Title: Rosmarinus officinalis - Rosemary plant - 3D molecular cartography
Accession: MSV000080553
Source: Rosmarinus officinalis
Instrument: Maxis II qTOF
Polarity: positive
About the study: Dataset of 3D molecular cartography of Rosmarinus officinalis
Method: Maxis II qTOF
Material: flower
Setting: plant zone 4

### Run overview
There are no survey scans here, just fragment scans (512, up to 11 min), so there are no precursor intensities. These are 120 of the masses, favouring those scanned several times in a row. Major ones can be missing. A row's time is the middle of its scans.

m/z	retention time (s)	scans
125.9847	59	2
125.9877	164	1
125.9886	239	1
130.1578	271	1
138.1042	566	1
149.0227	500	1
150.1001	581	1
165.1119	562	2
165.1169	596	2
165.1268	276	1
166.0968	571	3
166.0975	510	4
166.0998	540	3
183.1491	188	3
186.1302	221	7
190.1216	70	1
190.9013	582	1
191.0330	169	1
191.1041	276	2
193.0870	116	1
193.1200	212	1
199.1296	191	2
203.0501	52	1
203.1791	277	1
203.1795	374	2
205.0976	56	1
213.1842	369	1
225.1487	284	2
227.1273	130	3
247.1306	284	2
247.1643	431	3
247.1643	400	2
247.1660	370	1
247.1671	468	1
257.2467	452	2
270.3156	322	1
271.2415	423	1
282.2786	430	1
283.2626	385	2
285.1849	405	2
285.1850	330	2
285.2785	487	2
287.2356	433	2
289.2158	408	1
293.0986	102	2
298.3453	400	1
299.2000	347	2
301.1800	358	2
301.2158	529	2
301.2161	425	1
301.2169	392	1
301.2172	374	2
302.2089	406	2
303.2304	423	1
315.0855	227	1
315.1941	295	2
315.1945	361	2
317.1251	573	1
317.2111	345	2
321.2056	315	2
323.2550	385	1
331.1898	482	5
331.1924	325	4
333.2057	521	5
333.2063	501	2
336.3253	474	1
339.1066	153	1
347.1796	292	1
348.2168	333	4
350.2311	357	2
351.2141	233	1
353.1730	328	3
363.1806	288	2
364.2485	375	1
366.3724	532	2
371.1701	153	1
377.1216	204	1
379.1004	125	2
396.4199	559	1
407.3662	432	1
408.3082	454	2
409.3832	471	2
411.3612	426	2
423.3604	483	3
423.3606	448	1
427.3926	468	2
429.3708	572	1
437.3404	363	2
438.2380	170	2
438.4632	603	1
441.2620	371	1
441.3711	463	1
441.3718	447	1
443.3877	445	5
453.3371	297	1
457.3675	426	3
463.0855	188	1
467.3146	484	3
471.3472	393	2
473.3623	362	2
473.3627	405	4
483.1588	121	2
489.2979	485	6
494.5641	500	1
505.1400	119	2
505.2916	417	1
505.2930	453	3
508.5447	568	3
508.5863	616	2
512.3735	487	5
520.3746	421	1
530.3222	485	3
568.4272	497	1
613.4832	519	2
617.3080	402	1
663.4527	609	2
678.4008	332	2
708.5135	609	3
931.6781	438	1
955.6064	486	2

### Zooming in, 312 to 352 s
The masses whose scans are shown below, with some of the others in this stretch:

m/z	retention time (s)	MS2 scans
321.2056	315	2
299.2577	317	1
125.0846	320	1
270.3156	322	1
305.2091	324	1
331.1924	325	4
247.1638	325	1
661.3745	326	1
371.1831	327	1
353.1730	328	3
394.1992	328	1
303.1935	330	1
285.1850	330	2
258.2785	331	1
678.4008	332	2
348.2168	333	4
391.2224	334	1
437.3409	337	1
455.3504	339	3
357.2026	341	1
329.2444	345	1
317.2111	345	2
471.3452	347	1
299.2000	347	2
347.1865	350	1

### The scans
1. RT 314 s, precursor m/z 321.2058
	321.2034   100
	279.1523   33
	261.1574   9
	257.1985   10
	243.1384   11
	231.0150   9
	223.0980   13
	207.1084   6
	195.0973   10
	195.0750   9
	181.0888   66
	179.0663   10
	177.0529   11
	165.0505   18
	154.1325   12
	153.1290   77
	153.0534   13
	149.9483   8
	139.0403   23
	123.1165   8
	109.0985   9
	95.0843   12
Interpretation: Best ion formula, uncertain: C19H29O4+. This scan alone may not settle the call. Some main peaks are unassigned, so the spectrum may be mixed.

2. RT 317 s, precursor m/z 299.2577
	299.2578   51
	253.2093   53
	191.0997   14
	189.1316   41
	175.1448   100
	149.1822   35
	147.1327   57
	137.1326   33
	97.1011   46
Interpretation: C18H35O3+; most likely C18H34O3 as [M+H]+. No structure assigned.

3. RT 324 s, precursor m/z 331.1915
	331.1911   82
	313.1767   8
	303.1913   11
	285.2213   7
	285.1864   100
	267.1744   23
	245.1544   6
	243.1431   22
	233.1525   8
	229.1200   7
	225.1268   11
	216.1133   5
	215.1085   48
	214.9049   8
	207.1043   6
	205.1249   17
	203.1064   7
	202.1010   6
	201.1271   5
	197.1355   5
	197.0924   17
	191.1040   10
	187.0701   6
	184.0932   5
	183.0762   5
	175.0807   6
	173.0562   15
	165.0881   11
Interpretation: Best ion formula, uncertain: C20H27O4+. This scan alone may not settle the call.

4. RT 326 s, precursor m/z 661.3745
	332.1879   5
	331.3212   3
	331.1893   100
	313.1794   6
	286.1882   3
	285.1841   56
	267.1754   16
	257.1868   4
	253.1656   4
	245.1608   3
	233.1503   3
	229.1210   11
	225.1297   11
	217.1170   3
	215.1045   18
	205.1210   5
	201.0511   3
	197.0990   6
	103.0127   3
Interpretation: Ion formula C40H53O8+; adduct and structure open. Confidence 0.97.
Annotated peaks:
205.1210 C13H17O2+
229.1210 C15H17O2+
267.1754 C19H23O+
285.1841 C19H25O2+
313.1794 C20H25O3+
331.1893 C20H27O4+

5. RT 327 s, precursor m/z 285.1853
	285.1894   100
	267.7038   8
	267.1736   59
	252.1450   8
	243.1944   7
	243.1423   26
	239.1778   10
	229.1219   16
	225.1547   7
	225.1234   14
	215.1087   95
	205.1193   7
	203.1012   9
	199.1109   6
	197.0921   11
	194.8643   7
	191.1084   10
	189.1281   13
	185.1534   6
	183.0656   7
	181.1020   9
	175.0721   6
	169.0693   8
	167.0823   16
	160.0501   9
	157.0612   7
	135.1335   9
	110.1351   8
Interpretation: Neutral losses: H2O to 267.1736, C4H8 to 229.1219.

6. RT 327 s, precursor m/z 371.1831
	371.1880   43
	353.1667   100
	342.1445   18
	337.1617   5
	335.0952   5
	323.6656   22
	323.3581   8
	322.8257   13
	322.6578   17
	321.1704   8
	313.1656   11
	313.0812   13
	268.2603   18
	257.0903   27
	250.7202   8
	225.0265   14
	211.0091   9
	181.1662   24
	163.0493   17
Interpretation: Best ion formula, uncertain: C20H28NaO5+. This scan alone may not settle the call. Some main peaks are unassigned, so the spectrum may be mixed.

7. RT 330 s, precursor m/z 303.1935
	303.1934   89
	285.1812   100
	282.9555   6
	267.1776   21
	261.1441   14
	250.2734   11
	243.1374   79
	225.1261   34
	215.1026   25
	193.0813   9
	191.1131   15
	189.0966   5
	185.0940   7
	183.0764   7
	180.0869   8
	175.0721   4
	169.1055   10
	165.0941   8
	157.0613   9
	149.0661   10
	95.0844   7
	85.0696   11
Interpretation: No confident match or formula.

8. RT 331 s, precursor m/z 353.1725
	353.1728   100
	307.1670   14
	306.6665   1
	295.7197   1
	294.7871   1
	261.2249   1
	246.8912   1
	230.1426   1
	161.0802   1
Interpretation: Best ion formula, uncertain: C20H26NaO4+. Confidence 0.50.
Candidates for C20H26O4 [M+Na]+, with the chance of each:
CC12CCC3C(CC(=O)C4=CC(OC=O)CCC43C)C1CCC2=O 0.11
none of these 0.89
Annotated peaks:
161.0802 C7H13O4+
307.1670 C19H24NaO2+ loss of CH2O2
353.1728 C20H26NaO4+ precursor

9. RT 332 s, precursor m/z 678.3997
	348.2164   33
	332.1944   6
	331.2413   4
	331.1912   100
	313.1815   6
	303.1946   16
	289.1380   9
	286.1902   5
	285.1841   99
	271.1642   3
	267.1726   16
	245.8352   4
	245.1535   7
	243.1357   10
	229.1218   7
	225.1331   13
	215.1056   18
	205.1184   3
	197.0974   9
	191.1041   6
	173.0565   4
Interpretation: Tentatively Carnosol, CC(C)c1cc2c(c(O)c1O)C13CCCC(C)(C)C1CC2OC3=O or a related isomer (C20H26O4, [2M+NH4]+). Confidence 0.54. Likely class: Prenol lipids. Another ion of the same compound would help confirm this.
Annotated peaks:
215.1056 C14H15O2+
225.1331 C9H21O6+
229.1218 C15H17O2+
245.1535 C16H21O2+
267.1726 C19H23O+
285.1841 C19H25O2+
303.1946 C19H27O3+
331.1912 C20H27O4+
331.2413 C25H31+
348.2164 C20H30NO4+

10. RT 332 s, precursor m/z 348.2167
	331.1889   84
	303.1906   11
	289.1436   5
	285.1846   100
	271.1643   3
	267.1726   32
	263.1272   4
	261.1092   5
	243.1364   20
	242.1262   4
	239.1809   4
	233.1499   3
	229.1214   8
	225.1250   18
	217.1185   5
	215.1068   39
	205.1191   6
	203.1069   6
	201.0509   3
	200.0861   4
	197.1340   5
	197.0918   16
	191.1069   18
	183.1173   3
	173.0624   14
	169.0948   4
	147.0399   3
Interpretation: Elutes with scan 9, and the two masses fit one molecule, C20H26O4, as [2M+NH4]+ there and [M+NH4]+ here. So this ion is probably C20H30NO4+.
Annotated peaks:
191.1069 C12H15O2+
203.1069 C13H15O2+
215.1068 C14H15O2+
229.1214 C15H17O2+
243.1364 C16H19O2+
263.1272 C15H19O4+ loss of C5H11N
267.1726 C19H23O+
285.1846 C19H25O2+ loss of CH5NO2
289.1436 C17H21O4+ loss of C3H9N
331.1889 C20H27O4+ loss of NH3

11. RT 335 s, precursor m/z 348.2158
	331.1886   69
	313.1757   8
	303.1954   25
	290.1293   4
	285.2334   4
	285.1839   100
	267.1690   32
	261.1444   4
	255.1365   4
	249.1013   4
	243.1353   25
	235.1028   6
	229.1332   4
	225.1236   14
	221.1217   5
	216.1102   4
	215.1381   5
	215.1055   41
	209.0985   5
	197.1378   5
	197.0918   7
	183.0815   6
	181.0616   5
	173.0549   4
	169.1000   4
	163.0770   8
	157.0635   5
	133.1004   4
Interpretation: Appears at about the same time as scan 9, and the two masses fit one molecule, C20H26O4, as [2M+NH4]+ there and [M+NH4]+ here. So this ion is probably C20H30NO4+.
Annotated peaks:
183.0815 C13H11O+
215.1055 C14H15O2+
255.1365 C17H19O2+
285.1839 C19H25O2+ loss of CH5NO2
303.1954 C19H27O3+ loss of CH3NO
331.1886 C20H27O4+ loss of NH3

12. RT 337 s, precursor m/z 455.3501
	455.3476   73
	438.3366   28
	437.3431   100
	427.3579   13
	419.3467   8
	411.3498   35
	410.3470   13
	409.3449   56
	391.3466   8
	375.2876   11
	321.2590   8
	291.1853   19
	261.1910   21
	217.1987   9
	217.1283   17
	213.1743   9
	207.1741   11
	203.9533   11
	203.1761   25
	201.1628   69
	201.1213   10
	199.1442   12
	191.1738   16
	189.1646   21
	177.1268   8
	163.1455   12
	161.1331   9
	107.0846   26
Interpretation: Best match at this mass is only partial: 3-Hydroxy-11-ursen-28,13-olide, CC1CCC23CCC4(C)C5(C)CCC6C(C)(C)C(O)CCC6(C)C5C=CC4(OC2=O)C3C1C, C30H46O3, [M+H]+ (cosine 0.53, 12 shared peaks). Tentative formulas, best first: C30H47O3+ 0.90. Under C30H47O3+: assigned ions: 437.3431 C30H45O2+, 427.3579 C29H47O2+, 409.3449 C29H45O+, 375.2876 C24H39O3+, 321.2590 C24H33+, 207.1741 C14H23O+, 201.1628 C15H21+, 189.1646 C14H21+, 177.1268 C12H17O+, 161.1331 C12H17+, 107.0846 C8H11+. Neutral losses: CH2O2 to 409.3449.

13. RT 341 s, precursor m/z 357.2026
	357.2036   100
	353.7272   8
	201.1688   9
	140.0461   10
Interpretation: Best ion formula, uncertain: C20H30NaO4+. Another ion of the same compound would help confirm this.

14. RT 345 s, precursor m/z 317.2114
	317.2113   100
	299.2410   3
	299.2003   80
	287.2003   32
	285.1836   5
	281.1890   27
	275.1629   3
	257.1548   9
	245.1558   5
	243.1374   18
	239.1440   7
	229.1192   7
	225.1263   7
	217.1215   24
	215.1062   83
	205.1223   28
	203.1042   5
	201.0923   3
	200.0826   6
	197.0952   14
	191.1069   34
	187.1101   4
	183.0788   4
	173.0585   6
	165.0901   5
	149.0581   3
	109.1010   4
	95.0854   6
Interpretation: Ion formula C20H29O3+; adduct and structure open. Confidence 1.00. Likely class: Prenol lipids.
Annotated peaks:
95.0854 C7H11+
109.1010 C8H13+
165.0901 C10H13O2+
173.0585 C11H9O2+
191.1069 C12H15O2+
205.1223 C13H17O2+
215.1062 C14H15O2+
217.1215 C14H17O2+
239.1440 C17H19O+
243.1374 C16H19O2+ loss of C4H10O
257.1548 C17H21O2+ loss of C3H8O
281.1890 C20H25O+ loss of 2 H2O
285.1836 C19H25O2+ loss of CH4O
287.2003 C19H27O2+ loss of CH2O
299.2003 C20H27O2+ loss of H2O
317.2113 C20H29O3+ precursor

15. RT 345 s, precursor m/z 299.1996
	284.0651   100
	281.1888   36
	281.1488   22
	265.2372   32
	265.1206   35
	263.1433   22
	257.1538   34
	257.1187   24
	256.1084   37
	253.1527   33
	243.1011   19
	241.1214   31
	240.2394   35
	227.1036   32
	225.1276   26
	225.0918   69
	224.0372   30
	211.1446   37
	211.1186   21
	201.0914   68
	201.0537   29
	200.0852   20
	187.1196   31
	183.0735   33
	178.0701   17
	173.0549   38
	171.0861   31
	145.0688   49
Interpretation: Best ion formula, uncertain: C20H27O2+. Some main peaks are unassigned, so the spectrum may be mixed.

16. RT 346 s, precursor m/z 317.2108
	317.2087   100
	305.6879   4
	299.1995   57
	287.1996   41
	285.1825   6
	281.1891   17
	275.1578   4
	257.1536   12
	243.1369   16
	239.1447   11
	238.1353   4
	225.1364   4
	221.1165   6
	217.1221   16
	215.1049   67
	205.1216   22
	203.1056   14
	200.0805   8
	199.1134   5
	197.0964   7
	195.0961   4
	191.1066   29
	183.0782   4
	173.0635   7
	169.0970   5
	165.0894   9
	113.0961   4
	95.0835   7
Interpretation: Ion formula C20H29O3+; adduct and structure open. Confidence 1.00. Likely class: Prenol lipids.
Annotated peaks:
113.0961 C7H13O+
191.1066 C12H15O2+
203.1056 C13H15O2+
205.1216 C13H17O2+
217.1221 C14H17O2+
221.1165 C13H17O3+ loss of C7H12
243.1369 C16H19O2+ loss of C4H10O
257.1536 C17H21O2+ loss of C3H8O
281.1891 C20H25O+ loss of 2 H2O
287.1996 C19H27O2+ loss of CH2O
299.1995 C20H27O2+ loss of H2O
317.2087 C20H29O3+ precursor

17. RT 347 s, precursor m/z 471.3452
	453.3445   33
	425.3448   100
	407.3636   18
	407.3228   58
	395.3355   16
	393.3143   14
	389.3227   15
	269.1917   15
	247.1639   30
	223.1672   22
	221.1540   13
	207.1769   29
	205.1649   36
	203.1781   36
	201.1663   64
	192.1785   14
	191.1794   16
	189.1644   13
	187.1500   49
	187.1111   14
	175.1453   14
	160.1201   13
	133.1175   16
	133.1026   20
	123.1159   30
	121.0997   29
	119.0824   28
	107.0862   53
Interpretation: Ion formula C30H47O4+; adduct and structure open. This scan alone may not settle the call.

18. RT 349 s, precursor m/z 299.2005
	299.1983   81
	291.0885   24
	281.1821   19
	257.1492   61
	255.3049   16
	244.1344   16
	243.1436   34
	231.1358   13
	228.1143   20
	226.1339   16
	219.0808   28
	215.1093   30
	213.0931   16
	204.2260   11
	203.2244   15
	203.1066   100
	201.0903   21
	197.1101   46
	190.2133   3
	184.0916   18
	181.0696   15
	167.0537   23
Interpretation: Best ion formula, uncertain: C20H27O2+.

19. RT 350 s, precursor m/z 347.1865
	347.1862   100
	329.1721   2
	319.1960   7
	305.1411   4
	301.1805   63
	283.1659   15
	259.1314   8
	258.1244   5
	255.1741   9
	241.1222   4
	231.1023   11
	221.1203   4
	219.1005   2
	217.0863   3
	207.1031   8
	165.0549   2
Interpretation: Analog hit: carnosol | CC(C)c1cc2c(c(O)c1O)C13CCCC(C)(C)C1CC2OC3=O | [M+H]+ | delta +15.9949 | +O. Formula C20H26O5, [M+H]+. Probably an extra oxygen (hydroxylated or oxidized form); the site is not known. The scaffold is a hypothesis.
Annotated peaks:
165.0549 C9H9O3+
217.0863 C13H13O3+
219.1005 C13H15O3+
231.1023 C14H15O3+
241.1222 C16H17O2+
255.1741 C18H23O+ loss of C2H4O4
259.1314 C16H19O3+ loss of C4H8O2
301.1805 C19H25O3+ loss of CH2O2
347.1862 C20H27O5+ precursor

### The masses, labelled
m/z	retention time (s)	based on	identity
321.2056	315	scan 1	tentatively C19H29O4+ (the spectrum may be mixed)
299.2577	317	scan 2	probably C18H34O3 [M+H]+
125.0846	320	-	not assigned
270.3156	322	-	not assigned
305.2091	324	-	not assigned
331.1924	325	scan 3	tentatively C20H27O4+
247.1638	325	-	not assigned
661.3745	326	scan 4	C40H53O8+
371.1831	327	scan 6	tentatively C20H28NaO5+ (the spectrum may be mixed)
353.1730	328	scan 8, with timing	probably [M+Na]+ of the molecule that gives 678.4008 (tentatively Carnosol or an isomer)
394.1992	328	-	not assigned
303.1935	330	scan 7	not assigned
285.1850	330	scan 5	not assigned
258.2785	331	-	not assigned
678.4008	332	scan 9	tentatively Carnosol or an isomer, C20H26O4 [2M+NH4]+
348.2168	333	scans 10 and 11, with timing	probably [M+NH4]+ of the molecule that gives 678.4008 (tentatively Carnosol or an isomer)
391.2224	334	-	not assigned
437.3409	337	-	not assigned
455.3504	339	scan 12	not assigned
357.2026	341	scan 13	tentatively C20H30NaO4+
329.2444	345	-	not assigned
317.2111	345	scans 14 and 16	C20H29O3+
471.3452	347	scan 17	probably C30H47O4+
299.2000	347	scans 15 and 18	tentatively C20H27O2+ (the spectrum may be mixed)
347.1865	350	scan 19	probably C20H26O5 [M+H]+

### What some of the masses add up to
- At 332 s, 3 masses probably come from one molecule, tentatively Carnosol or an isomer (C20H26O4): 678.4008 [2M+NH4]+, 353.1730 [M+Na]+ and 348.2168 [M+NH4]+.